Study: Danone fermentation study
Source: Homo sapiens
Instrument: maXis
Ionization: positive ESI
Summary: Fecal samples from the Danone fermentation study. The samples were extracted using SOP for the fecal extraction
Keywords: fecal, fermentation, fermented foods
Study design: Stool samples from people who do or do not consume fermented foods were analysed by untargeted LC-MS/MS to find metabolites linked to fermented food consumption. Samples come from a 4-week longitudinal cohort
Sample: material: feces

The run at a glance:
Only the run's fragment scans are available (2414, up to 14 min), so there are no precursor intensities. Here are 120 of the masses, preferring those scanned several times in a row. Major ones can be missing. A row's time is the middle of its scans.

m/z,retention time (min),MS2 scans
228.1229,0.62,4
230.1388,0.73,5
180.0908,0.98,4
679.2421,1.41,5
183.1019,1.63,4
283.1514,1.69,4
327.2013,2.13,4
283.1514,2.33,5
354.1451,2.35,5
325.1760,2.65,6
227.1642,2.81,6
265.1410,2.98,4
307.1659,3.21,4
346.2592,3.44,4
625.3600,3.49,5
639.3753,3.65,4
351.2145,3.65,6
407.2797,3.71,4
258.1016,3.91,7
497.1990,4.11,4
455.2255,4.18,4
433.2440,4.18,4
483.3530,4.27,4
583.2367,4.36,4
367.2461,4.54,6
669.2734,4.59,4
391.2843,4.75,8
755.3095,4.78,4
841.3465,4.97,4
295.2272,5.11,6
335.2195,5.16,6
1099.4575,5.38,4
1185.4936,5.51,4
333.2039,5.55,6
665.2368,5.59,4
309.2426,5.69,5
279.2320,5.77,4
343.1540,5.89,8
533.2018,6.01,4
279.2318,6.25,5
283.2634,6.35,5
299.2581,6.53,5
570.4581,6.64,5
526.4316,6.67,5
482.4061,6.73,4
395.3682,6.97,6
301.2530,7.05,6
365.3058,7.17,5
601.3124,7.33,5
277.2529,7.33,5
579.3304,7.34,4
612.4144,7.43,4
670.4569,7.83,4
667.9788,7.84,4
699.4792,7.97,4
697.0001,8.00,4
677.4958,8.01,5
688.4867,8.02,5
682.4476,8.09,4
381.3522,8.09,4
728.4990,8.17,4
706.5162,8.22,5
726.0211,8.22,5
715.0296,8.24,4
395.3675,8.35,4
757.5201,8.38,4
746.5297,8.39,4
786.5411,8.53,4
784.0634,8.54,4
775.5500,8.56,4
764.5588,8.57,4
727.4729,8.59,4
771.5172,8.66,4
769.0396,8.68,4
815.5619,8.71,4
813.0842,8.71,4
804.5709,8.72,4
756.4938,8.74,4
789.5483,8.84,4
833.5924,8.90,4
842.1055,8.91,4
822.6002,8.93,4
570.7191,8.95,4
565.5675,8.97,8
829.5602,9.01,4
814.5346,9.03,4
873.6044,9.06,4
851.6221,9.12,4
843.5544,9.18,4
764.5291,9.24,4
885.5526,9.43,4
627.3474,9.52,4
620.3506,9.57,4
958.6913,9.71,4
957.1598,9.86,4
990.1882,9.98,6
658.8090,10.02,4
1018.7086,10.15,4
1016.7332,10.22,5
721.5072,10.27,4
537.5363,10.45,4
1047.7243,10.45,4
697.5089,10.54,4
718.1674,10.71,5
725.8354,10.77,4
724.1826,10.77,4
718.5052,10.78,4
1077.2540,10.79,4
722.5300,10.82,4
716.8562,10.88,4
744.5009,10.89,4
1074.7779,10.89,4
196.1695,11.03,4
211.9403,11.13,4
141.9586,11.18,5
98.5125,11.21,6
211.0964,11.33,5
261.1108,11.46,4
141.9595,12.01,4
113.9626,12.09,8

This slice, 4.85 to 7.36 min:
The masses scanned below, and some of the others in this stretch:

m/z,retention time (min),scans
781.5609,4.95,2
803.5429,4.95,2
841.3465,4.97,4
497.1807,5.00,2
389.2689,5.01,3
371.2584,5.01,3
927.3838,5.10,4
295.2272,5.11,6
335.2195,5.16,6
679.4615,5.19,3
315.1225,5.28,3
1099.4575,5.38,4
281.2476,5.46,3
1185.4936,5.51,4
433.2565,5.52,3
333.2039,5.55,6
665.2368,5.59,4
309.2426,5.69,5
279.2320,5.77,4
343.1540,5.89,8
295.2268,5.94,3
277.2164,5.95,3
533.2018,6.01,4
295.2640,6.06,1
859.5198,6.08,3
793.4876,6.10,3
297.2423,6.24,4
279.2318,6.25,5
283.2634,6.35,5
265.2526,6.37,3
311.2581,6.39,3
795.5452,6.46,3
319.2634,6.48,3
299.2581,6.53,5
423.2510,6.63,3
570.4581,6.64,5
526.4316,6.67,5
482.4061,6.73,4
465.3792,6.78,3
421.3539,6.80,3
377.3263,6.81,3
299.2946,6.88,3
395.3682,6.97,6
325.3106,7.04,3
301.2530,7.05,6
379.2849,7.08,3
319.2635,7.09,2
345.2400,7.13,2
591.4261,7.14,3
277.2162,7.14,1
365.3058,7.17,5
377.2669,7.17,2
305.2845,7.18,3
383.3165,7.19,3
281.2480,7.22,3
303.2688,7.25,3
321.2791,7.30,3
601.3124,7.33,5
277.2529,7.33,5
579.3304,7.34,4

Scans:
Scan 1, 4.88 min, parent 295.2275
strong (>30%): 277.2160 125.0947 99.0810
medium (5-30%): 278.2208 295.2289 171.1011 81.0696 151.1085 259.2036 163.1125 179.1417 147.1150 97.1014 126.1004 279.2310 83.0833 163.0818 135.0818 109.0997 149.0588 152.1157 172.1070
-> Ion formula C18H31O3+; adduct and structure open.
Annotated peaks:
- 295.2289: C18H31O3+ (precursor)
- 277.2160: C18H29O2+ loss of H2O
- 171.1011: C9H15O3+ loss of C9H16
- 163.1125: C11H15O+ loss of C7H16O2
- 99.0810: C6H11O+ loss of C12H20O2
- 97.1014: C7H13+ loss of C11H18O3
- 81.0696: C6H9+

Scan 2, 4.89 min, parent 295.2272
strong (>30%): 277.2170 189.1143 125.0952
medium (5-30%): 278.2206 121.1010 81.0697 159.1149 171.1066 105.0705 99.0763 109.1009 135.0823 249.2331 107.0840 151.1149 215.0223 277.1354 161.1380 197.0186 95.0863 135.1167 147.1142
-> Ion formula C18H31O3+; adduct and structure open.
Annotated peaks:
- 277.2170: C18H29O2+ loss of H2O
- 135.1167: C10H15+ loss of C8H16O3
- 125.0952: C8H13O+ loss of C10H18O2
- 121.1010: C9H13+ loss of C9H18O3
- 109.1009: C8H13+ loss of C10H18O3
- 105.0705: C8H9+ loss of C10H22O3
- 95.0863: C7H11+
- 81.0697: C6H9+

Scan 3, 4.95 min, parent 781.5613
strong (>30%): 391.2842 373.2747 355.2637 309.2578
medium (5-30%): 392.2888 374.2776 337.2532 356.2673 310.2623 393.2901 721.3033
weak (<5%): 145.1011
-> Ion formula C48H77O8+; adduct and structure open. Likely class: Steroids and steroid derivatives.
Annotated peaks:
- 391.2842: C24H39O4+
- 373.2747: C24H37O3+
- 355.2637: C24H35O2+
- 337.2532: C24H33O+
- 309.2578: C23H33+
- 145.1011: C11H13+

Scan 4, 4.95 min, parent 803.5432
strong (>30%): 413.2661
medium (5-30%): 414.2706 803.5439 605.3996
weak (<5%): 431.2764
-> Ion formula C48H76NaO8+; adduct and structure open. Likely class: Steroids and steroid derivatives.
Annotated peaks:
- 803.5439: C48H76NaO8+ (precursor)
- 431.2764: C24H40NaO5+
- 413.2661: C24H38NaO4+

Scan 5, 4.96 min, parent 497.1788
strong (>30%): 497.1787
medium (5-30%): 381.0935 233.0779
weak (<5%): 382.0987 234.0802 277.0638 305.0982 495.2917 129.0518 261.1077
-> Likely formula C25H30O9 ([M+Na]+, ion C25H30NaO9+). Likely class: Benzene and substituted derivatives.
Annotated peaks:
- 497.1787: C25H30NaO9+ (precursor)
- 381.0935: C19H18NaO7+ loss of C6H12O2
- 233.0779: C11H14NaO4+
- 129.0518: C4H10NaO3+

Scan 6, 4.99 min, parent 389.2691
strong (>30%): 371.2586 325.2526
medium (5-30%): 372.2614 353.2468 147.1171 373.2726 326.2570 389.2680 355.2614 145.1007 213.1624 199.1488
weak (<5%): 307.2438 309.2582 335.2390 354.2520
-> Ion formula C24H37O4+; adduct and structure open. Likely class: Steroids and steroid derivatives.
Annotated peaks:
- 389.2680: C24H37O4+ (precursor)
- 371.2586: C24H35O3+ loss of H2O
- 353.2468: C24H33O2+ loss of 2 H2O
- 325.2526: C23H33O+ loss of CH2O2 + H2O
- 309.2582: C23H33+ loss of CH4O4
- 307.2438: C23H31+
- 199.1488: C15H19+ loss of C9H18O4
- 147.1171: C11H15+
- 145.1007: C11H13+

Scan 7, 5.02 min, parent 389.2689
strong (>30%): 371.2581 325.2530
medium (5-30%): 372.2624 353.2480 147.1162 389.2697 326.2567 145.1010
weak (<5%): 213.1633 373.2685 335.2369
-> Ion formula C24H37O4+; adduct and structure open. Likely class: Steroids and steroid derivatives.
Annotated peaks:
- 389.2697: C24H37O4+ (precursor)
- 371.2581: C24H35O3+ loss of H2O
- 353.2480: C24H33O2+ loss of 2 H2O
- 335.2369: C24H31O+ loss of 3 H2O
- 325.2530: C23H33O+ loss of CH2O2 + H2O
- 213.1633: C16H21+ loss of C8H16O4
- 147.1162: C11H15+
- 145.1010: C11H13+

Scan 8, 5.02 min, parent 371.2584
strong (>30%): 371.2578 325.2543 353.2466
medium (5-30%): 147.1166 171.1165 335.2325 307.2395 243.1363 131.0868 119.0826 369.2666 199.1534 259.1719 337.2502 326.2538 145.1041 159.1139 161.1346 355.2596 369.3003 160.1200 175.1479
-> Ion formula C24H35O3+; adduct and structure open.
Annotated peaks:
- 371.2578: C24H35O3+ (precursor)
- 353.2466: C24H33O2+ loss of H2O
- 325.2543: C23H33O+ loss of CH2O2
- 175.1479: C13H19+ loss of C11H16O3
- 171.1165: C13H15+
- 147.1166: C11H15+

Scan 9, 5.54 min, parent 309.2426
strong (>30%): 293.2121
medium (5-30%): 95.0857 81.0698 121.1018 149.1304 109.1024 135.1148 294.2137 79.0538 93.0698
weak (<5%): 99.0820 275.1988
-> Ion formula C19H33O3+; adduct and structure open.
Annotated peaks:
- 293.2121: C18H29O3+ loss of CH4
- 121.1018: C9H13+ loss of C10H20O3
- 95.0857: C7H11+
- 93.0698: C7H9+
- 81.0698: C6H9+
- 79.0538: C6H7+

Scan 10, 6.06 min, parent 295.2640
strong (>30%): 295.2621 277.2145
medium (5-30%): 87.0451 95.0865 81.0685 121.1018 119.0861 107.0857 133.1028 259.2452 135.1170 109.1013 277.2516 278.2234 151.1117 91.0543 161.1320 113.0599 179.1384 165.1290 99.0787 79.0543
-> Ion formula C19H35O2+; adduct and structure open.

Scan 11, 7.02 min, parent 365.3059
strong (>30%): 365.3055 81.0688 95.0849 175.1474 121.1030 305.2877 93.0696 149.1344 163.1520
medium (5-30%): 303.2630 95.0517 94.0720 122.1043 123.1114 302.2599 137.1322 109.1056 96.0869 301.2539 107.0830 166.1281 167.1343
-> Ion formula C23H41O3+; adduct and structure open.

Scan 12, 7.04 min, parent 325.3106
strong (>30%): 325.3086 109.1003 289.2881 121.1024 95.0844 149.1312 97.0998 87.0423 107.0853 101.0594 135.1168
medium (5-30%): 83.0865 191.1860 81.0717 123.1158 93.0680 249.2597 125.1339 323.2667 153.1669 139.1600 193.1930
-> Ion formula C21H41O2+; adduct and structure open.

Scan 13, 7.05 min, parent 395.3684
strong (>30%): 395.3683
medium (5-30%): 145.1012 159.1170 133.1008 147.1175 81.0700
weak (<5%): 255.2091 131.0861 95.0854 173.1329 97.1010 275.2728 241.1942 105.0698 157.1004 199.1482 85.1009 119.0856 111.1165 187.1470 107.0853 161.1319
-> Ion formula probably C29H47+. Likely class: Steroids and steroid derivatives.
Annotated peaks:
- 395.3683: C29H47+ (precursor)
- 275.2728: C20H35+ loss of C9H12
- 241.1942: C18H25+ loss of C11H22
- 199.1482: C15H19+ loss of C14H28
- 173.1329: C13H17+
- 161.1319: C12H17+
- 159.1170: C12H15+
- 157.1004: C12H13+
- 147.1175: C11H15+
- 145.1012: C11H13+
- 133.1008: C10H13+
- 131.0861: C10H11+
- 119.0856: C9H11+
- 111.1165: C8H15+
- 107.0853: C8H11+
- 105.0698: C8H9+
- 97.1010: C7H13+
- 95.0854: C7H11+
- 85.1009: C6H13+
- 81.0700: C6H9+
Possible structures (probability):
- 0.19 Ikshusterol, CCC(CCC(C)C1CCC2C3C(O)C=C4CC(O)CCC4(C)C3CCC12C)C(C)C as [M+H-2H2O]+
- 0.04 Stigmast-4-ene-3,6-diol, CCC(CCC(C)C1CCC2C3CC(O)C4=CC(O)CCC4(C)C3CCC12C)C(C)C as [M+H-2H2O]+
- 0.04 CCC(CCC(C)C1CCC2C3C=CC4=CC=CCC4(C)C3CCC12C)C(C)C as [M+H]+
- 0.73 something else

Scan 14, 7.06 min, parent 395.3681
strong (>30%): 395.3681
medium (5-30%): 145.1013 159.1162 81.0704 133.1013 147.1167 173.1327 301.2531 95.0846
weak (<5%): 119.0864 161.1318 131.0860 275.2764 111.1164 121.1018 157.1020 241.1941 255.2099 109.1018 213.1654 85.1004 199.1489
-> Ion formula probably C29H47+. Likely class: Steroids and steroid derivatives.
Annotated peaks:
- 395.3681: C29H47+ (precursor)
- 255.2099: C19H27+ loss of C10H20
- 241.1941: C18H25+ loss of C11H22
- 199.1489: C15H19+ loss of C14H28
- 173.1327: C13H17+
- 161.1318: C12H17+
- 159.1162: C12H15+
- 157.1020: C12H13+
- 147.1167: C11H15+
- 145.1013: C11H13+
- 133.1013: C10H13+
- 131.0860: C10H11+
- 121.1018: C9H13+
- 119.0864: C9H11+
- 111.1164: C8H15+
- 109.1018: C8H13+
- 95.0846: C7H11+
- 85.1004: C6H13+
- 81.0704: C6H9+
Possible structures (probability):
- 0.19 Ikshusterol, CCC(CCC(C)C1CCC2C3C(O)C=C4CC(O)CCC4(C)C3CCC12C)C(C)C as [M+H-2H2O]+
- 0.04 Stigmast-4-ene-3,6-diol, CCC(CCC(C)C1CCC2C3CC(O)C4=CC(O)CCC4(C)C3CCC12C)C(C)C as [M+H-2H2O]+
- 0.04 CCC(CCC(C)C1CCC2C3C=CC4=CC=CCC4(C)C3CCC12C)C(C)C as [M+H]+
- 0.73 something else

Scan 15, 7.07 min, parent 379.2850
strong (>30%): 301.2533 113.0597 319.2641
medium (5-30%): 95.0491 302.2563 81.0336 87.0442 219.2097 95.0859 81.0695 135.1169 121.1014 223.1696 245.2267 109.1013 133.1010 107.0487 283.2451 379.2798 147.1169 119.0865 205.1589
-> [M+H]+ of C23H38O4; a weak lead is Persenone A, CCCCCC=CCC=CCCCCCC=CC(=O)CC(O)COC(C)=O or something close to it.
Annotated peaks:
- 319.2641: C21H35O2+ loss of C2H4O2
- 301.2533: C21H33O+ loss of C2H6O3
- 245.2267: C18H29+ loss of C5H10O4
- 223.1696: C14H23O2+ loss of C9H16O2
- 205.1589: C14H21O+ loss of C9H18O3
- 147.1169: C11H15+
- 135.1169: C10H15+
- 133.1010: C10H13+
- 121.1014: C9H13+
- 119.0865: C9H11+
- 113.0597: C6H9O2+
- 109.1013: C8H13+
- 107.0487: C7H7O+
- 95.0859: C7H11+
- 95.0491: C6H7O+
- 87.0442: C4H7O2+
- 81.0695: C6H9+
- 81.0336: C5H5O+

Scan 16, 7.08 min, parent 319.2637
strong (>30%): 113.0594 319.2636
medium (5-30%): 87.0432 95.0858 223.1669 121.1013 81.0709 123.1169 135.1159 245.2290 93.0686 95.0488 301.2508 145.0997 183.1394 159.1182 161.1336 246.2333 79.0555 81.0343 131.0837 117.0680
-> Ion formula C21H35O2+; adduct and structure open. This scan alone may not settle the call.
Annotated peaks:
- 319.2636: C21H35O2+ (precursor)
- 123.1169: C9H15+ loss of C12H20O2
- 121.1013: C9H13+ loss of C12H22O2
- 113.0594: C6H9O2+
- 95.0858: C7H11+
- 95.0488: C6H7O+
- 87.0432: C4H7O2+
- 81.0709: C6H9+
- 81.0343: C5H5O+
Possible structures for C21H34O2 [M+H]+ (probability):
- 0.29 3alpha-hydroxy-5alpha-pregnan-20-one, CC(=O)C1CCC2C3CCC4CC(O)CCC4(C)C3CCC12C
- 0.08 5alpha-pregnan-20beta-ol-3-one, CC(O)C1CCC2C3CCC4CC(=O)CCC4(C)C3CCC12C
- 0.07 CC1CC(=O)CC2CCC3C(CCC4(C)C3CCC4(C)O)C12C
- 0.56 something else

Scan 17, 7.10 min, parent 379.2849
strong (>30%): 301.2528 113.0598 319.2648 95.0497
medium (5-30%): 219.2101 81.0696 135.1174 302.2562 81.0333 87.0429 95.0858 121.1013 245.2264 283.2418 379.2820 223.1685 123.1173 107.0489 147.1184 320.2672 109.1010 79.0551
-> [M+H]+ of C23H38O4; a weak lead is Persenone A, CCCCCC=CCC=CCCCCCC=CC(=O)CC(O)COC(C)=O or something close to it.
Annotated peaks:
- 379.2820: C23H39O4+ (precursor)
- 319.2648: C21H35O2+ loss of C2H4O2
- 301.2528: C21H33O+ loss of C2H6O3
- 283.2418: C21H31+
- 245.2264: C18H29+ loss of C5H10O4
- 223.1685: C14H23O2+ loss of C9H16O2
- 219.2101: C16H27+ loss of C7H12O4
- 135.1174: C10H15+
- 123.1173: C9H15+
- 121.1013: C9H13+
- 113.0598: C6H9O2+
- 109.1010: C8H13+
- 107.0489: C7H7O+
- 95.0858: C7H11+
- 95.0497: C6H7O+
- 81.0696: C6H9+
- 81.0333: C5H5O+
- 79.0551: C6H7+

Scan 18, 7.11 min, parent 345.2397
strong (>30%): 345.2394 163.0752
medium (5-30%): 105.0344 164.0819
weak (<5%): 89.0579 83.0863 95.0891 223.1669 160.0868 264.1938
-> Ion formula probably C20H34NaO3+. This scan alone may not settle the call.
Annotated peaks:
- 345.2394: C20H34NaO3+ (precursor)
- 223.1669: C12H24NaO2+ loss of C8H10O
- 163.0752: C10H11O2+
- 105.0344: C7H5O+
- 83.0863: C6H11+

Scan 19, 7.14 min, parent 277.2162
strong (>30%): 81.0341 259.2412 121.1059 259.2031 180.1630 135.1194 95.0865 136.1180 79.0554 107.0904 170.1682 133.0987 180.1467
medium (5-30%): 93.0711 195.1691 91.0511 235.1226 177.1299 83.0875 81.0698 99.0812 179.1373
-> Ion formula C18H29O2+; adduct and structure open.

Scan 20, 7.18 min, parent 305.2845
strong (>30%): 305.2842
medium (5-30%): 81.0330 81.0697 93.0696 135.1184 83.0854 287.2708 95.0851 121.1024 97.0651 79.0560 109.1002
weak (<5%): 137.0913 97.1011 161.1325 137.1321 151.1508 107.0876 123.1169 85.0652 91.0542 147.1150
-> Ion formula probably C21H37O+.
Annotated peaks:
- 305.2842: C21H37O+ (precursor)
- 161.1325: C12H17+ loss of C9H20O
- 137.1321: C10H17+ loss of C11H20O
- 123.1169: C9H15+ loss of C12H22O
- 97.1011: C7H13+
- 97.0651: C6H9O+
- 95.0851: C7H11+
- 93.0696: C7H9+
- 91.0542: C7H7+
- 85.0652: C5H9O+
- 83.0854: C6H11+
- 81.0697: C6H9+
- 81.0330: C5H5O+
Possible structures for C21H36O [M+H]+ (probability):
- 0.21 17alpha-hydroxy-C21-steroid, CCC1(O)CCC2C3CCC4CCCCC4(C)C3CCC21C
- 0.06 2-methylicosa-2,6,9-trienal, CCCCCCCCCCC=CCC=CCCC=C(C)C=O
- 0.06 CCC12CCC(C)(O)CC1CCC1C3CCCC3(C)CCC12
- 0.67 something else

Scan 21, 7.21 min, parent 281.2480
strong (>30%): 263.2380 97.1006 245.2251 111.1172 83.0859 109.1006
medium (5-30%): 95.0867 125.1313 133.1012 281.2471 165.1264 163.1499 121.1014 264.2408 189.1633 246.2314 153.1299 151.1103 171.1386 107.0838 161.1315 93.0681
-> Ion formula C18H33O2+; adduct and structure open. This scan alone may not settle the call.
Annotated peaks:
- 281.2471: C18H33O2+ (precursor)
- 263.2380: C18H31O+ loss of H2O
- 171.1386: C10H19O2+ loss of C8H14
- 133.1012: C10H13+
- 121.1014: C9H13+ loss of C9H20O2
- 111.1172: C8H15+ loss of C10H18O2
- 109.1006: C8H13+ loss of C10H20O2
- 97.1006: C7H13+ loss of C11H20O2
- 83.0859: C6H11+ loss of C12H22O2

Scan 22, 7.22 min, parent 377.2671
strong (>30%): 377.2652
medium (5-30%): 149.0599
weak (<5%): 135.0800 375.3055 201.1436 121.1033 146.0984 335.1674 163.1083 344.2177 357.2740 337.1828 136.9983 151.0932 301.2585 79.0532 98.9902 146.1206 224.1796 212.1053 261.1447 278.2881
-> Ion formula probably C21H38NaO4+. This scan alone may not settle the call.

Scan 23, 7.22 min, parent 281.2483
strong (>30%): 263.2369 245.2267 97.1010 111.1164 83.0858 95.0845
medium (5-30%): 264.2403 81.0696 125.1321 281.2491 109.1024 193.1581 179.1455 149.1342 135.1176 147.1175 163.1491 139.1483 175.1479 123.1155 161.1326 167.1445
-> Likely formula C18H32O2 ([M+H]+, ion C18H33O2+). Likely class: Fatty Acyls.
Annotated peaks:
- 281.2491: C18H33O2+ (precursor)
- 263.2369: C18H31O+ loss of H2O
- 245.2267: C18H29+ loss of 2 H2O
- 193.1581: C13H21O+ loss of C5H12O
- 163.1491: C12H19+ loss of C6H14O2
- 147.1175: C11H15+
- 139.1483: C10H19+ loss of C8H14O2
- 135.1176: C10H15+ loss of C8H18O2
- 125.1321: C9H17+ loss of C9H16O2
- 111.1164: C8H15+ loss of C10H18O2
- 97.1010: C7H13+ loss of C11H20O2
- 83.0858: C6H11+ loss of C12H22O2
- 81.0696: C6H9+

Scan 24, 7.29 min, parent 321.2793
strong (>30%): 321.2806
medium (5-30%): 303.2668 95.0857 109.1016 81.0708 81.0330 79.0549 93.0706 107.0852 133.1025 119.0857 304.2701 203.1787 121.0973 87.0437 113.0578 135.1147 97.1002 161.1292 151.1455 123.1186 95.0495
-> Ion formula C21H37O2+; adduct and structure open. This scan alone may not settle the call.
Annotated peaks:
- 321.2806: C21H37O2+ (precursor)
- 203.1787: C15H23+ loss of C6H14O2
- 119.0857: C9H11+
- 109.1016: C8H13+
- 107.0852: C8H11+
- 95.0857: C7H11+
- 95.0495: C6H7O+
- 93.0706: C7H9+
- 87.0437: C4H7O2+
- 81.0708: C6H9+
- 81.0330: C5H5O+
- 79.0549: C6H7+
Possible structures for C21H36O2 [M+H]+ (probability):
- 0.23 pregnanediol, CC(O)C1CCC2C3CCC4CC(O)CCC4(C)C3CCC12C
- 0.07 CC1(O)CCC2(C)C(CCC3C2CCC2(C)C3CCC2(C)O)C1
- 0.70 something else

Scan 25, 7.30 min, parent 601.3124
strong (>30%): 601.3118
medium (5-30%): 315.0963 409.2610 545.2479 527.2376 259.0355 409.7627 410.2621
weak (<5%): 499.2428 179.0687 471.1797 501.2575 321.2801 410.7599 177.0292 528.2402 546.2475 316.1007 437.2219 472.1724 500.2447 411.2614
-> Likely formula C28H51O10P ([M+Na]+, ion C28H51NaO10P+). This scan alone may not settle the call.
Annotated peaks:
- 601.3118: C28H51NaO10P+ (precursor)
- 545.2479: C24H43NaO10P+ loss of C4H8
- 527.2376: C24H41NaO9P+ loss of C4H10O
- 501.2575: C23H43NaO8P+ loss of C5H8O2
- 499.2428: C23H41NaO8P+ loss of C5H10O2
- 321.2801: C21H37O2+
- 315.0963: C12H21NaO6P+
- 179.0687: C8H12NaO3+
- 177.0292: C4H11NaO4P+

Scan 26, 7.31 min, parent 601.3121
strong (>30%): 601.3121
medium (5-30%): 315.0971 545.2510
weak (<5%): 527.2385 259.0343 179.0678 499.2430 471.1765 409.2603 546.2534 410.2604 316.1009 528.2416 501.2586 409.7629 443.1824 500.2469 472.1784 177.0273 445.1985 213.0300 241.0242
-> Likely formula C28H51O10P ([M+Na]+, ion C28H51NaO10P+).
Annotated peaks:
- 601.3121: C28H51NaO10P+ (precursor)
- 545.2510: C24H43NaO10P+ loss of C4H8
- 527.2385: C24H41NaO9P+ loss of C4H10O
- 501.2586: C23H43NaO8P+ loss of C5H8O2
- 499.2430: C23H41NaO8P+ loss of C5H10O2
- 471.1765: C20H33NaO9P+ loss of C8H18O
- 443.1824: C19H33NaO8P+ loss of C9H18O2
- 409.2603: C23H37O6+
- 315.0971: C12H21NaO6P+
- 259.0343: C8H13NaO6P+
- 241.0242: C8H11NaO5P+
- 179.0678: C8H12NaO3+

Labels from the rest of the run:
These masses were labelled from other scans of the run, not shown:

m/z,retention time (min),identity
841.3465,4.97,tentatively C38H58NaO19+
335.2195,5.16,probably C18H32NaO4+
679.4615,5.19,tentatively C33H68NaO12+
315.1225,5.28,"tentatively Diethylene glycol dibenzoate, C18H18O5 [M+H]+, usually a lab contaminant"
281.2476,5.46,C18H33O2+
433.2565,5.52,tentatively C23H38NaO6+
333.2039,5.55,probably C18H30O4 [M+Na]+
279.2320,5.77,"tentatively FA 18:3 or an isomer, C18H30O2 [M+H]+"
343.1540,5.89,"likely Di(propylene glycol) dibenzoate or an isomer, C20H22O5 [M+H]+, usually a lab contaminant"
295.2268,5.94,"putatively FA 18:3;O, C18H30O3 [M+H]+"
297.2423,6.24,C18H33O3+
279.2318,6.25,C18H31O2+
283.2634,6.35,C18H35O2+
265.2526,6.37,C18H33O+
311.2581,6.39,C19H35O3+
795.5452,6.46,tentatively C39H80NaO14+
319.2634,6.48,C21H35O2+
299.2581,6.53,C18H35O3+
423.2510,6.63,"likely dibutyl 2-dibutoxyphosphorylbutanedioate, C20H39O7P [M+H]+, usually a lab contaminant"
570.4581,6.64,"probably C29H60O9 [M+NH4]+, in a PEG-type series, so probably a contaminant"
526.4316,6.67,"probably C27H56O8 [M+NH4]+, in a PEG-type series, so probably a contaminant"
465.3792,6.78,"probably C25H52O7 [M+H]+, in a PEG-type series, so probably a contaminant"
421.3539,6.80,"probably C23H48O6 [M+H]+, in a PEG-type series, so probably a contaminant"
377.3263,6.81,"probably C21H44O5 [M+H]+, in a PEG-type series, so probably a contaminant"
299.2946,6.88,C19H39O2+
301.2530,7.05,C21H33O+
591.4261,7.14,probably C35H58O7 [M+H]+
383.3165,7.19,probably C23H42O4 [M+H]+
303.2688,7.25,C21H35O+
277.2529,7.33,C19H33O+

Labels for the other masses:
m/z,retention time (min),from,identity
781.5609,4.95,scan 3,C48H77O8+
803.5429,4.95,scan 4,C48H76NaO8+
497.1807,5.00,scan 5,probably C25H30O9 [M+Na]+
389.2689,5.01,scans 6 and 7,C24H37O4+
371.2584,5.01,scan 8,C24H35O3+
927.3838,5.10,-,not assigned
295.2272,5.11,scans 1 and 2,C18H31O3+
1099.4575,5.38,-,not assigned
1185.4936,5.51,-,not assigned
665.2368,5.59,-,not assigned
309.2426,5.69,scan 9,C19H33O3+
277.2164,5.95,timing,probably [M+H-H2O]+ of the molecule that gives 295.2268 (putatively FA 18:3;O)
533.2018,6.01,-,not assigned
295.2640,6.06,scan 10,probably C19H35O2+
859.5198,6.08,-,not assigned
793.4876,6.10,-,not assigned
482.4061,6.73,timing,"probably [M+NH4]+ of the molecule that gives 465.3792 (C25H52O7), in a PEG-type series, so probably a contaminant"
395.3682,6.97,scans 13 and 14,tentatively C29H47+
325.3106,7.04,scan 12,probably C21H41O2+
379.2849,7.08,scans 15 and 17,"tentatively Persenone A or an isomer, C23H38O4 [M+H]+"
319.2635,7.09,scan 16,probably C21H35O2+
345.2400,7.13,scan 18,tentatively C20H34NaO3+
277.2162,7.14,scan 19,probably C18H29O2+
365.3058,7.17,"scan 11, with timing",probably [M+H-H2O]+ of the molecule that gives 383.3165 (C23H42O4)
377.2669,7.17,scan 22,tentatively C21H38NaO4+
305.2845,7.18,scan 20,tentatively C21H37O+
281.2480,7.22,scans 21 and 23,probably C18H32O2 [M+H]+
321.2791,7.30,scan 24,probably C21H37O2+
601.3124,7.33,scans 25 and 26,probably C28H51O10P [M+Na]+
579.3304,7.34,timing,probably [M+H]+ of the molecule that gives 601.3124 (C28H51O10P)

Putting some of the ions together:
- At 5.94 min, 2 masses probably come from one molecule, putatively FA 18:3;O (C18H30O3): 295.2268 [M+H]+ and 277.2164 [M+H-H2O]+.
- At 6.78 min, 2 masses probably come from one molecule, C25H52O7, in a PEG-type series, so probably a contaminant: 465.3792 [M+H]+ and 482.4061 [M+NH4]+.
- At 7.19 min, 2 masses probably come from one molecule, C23H42O4: 383.3165 [M+H]+ and 365.3058 [M+H-H2O]+.
- At 7.33 min, 2 masses probably come from one molecule, C28H51O10P: 601.3124 [M+Na]+ and 579.3304 [M+H]+.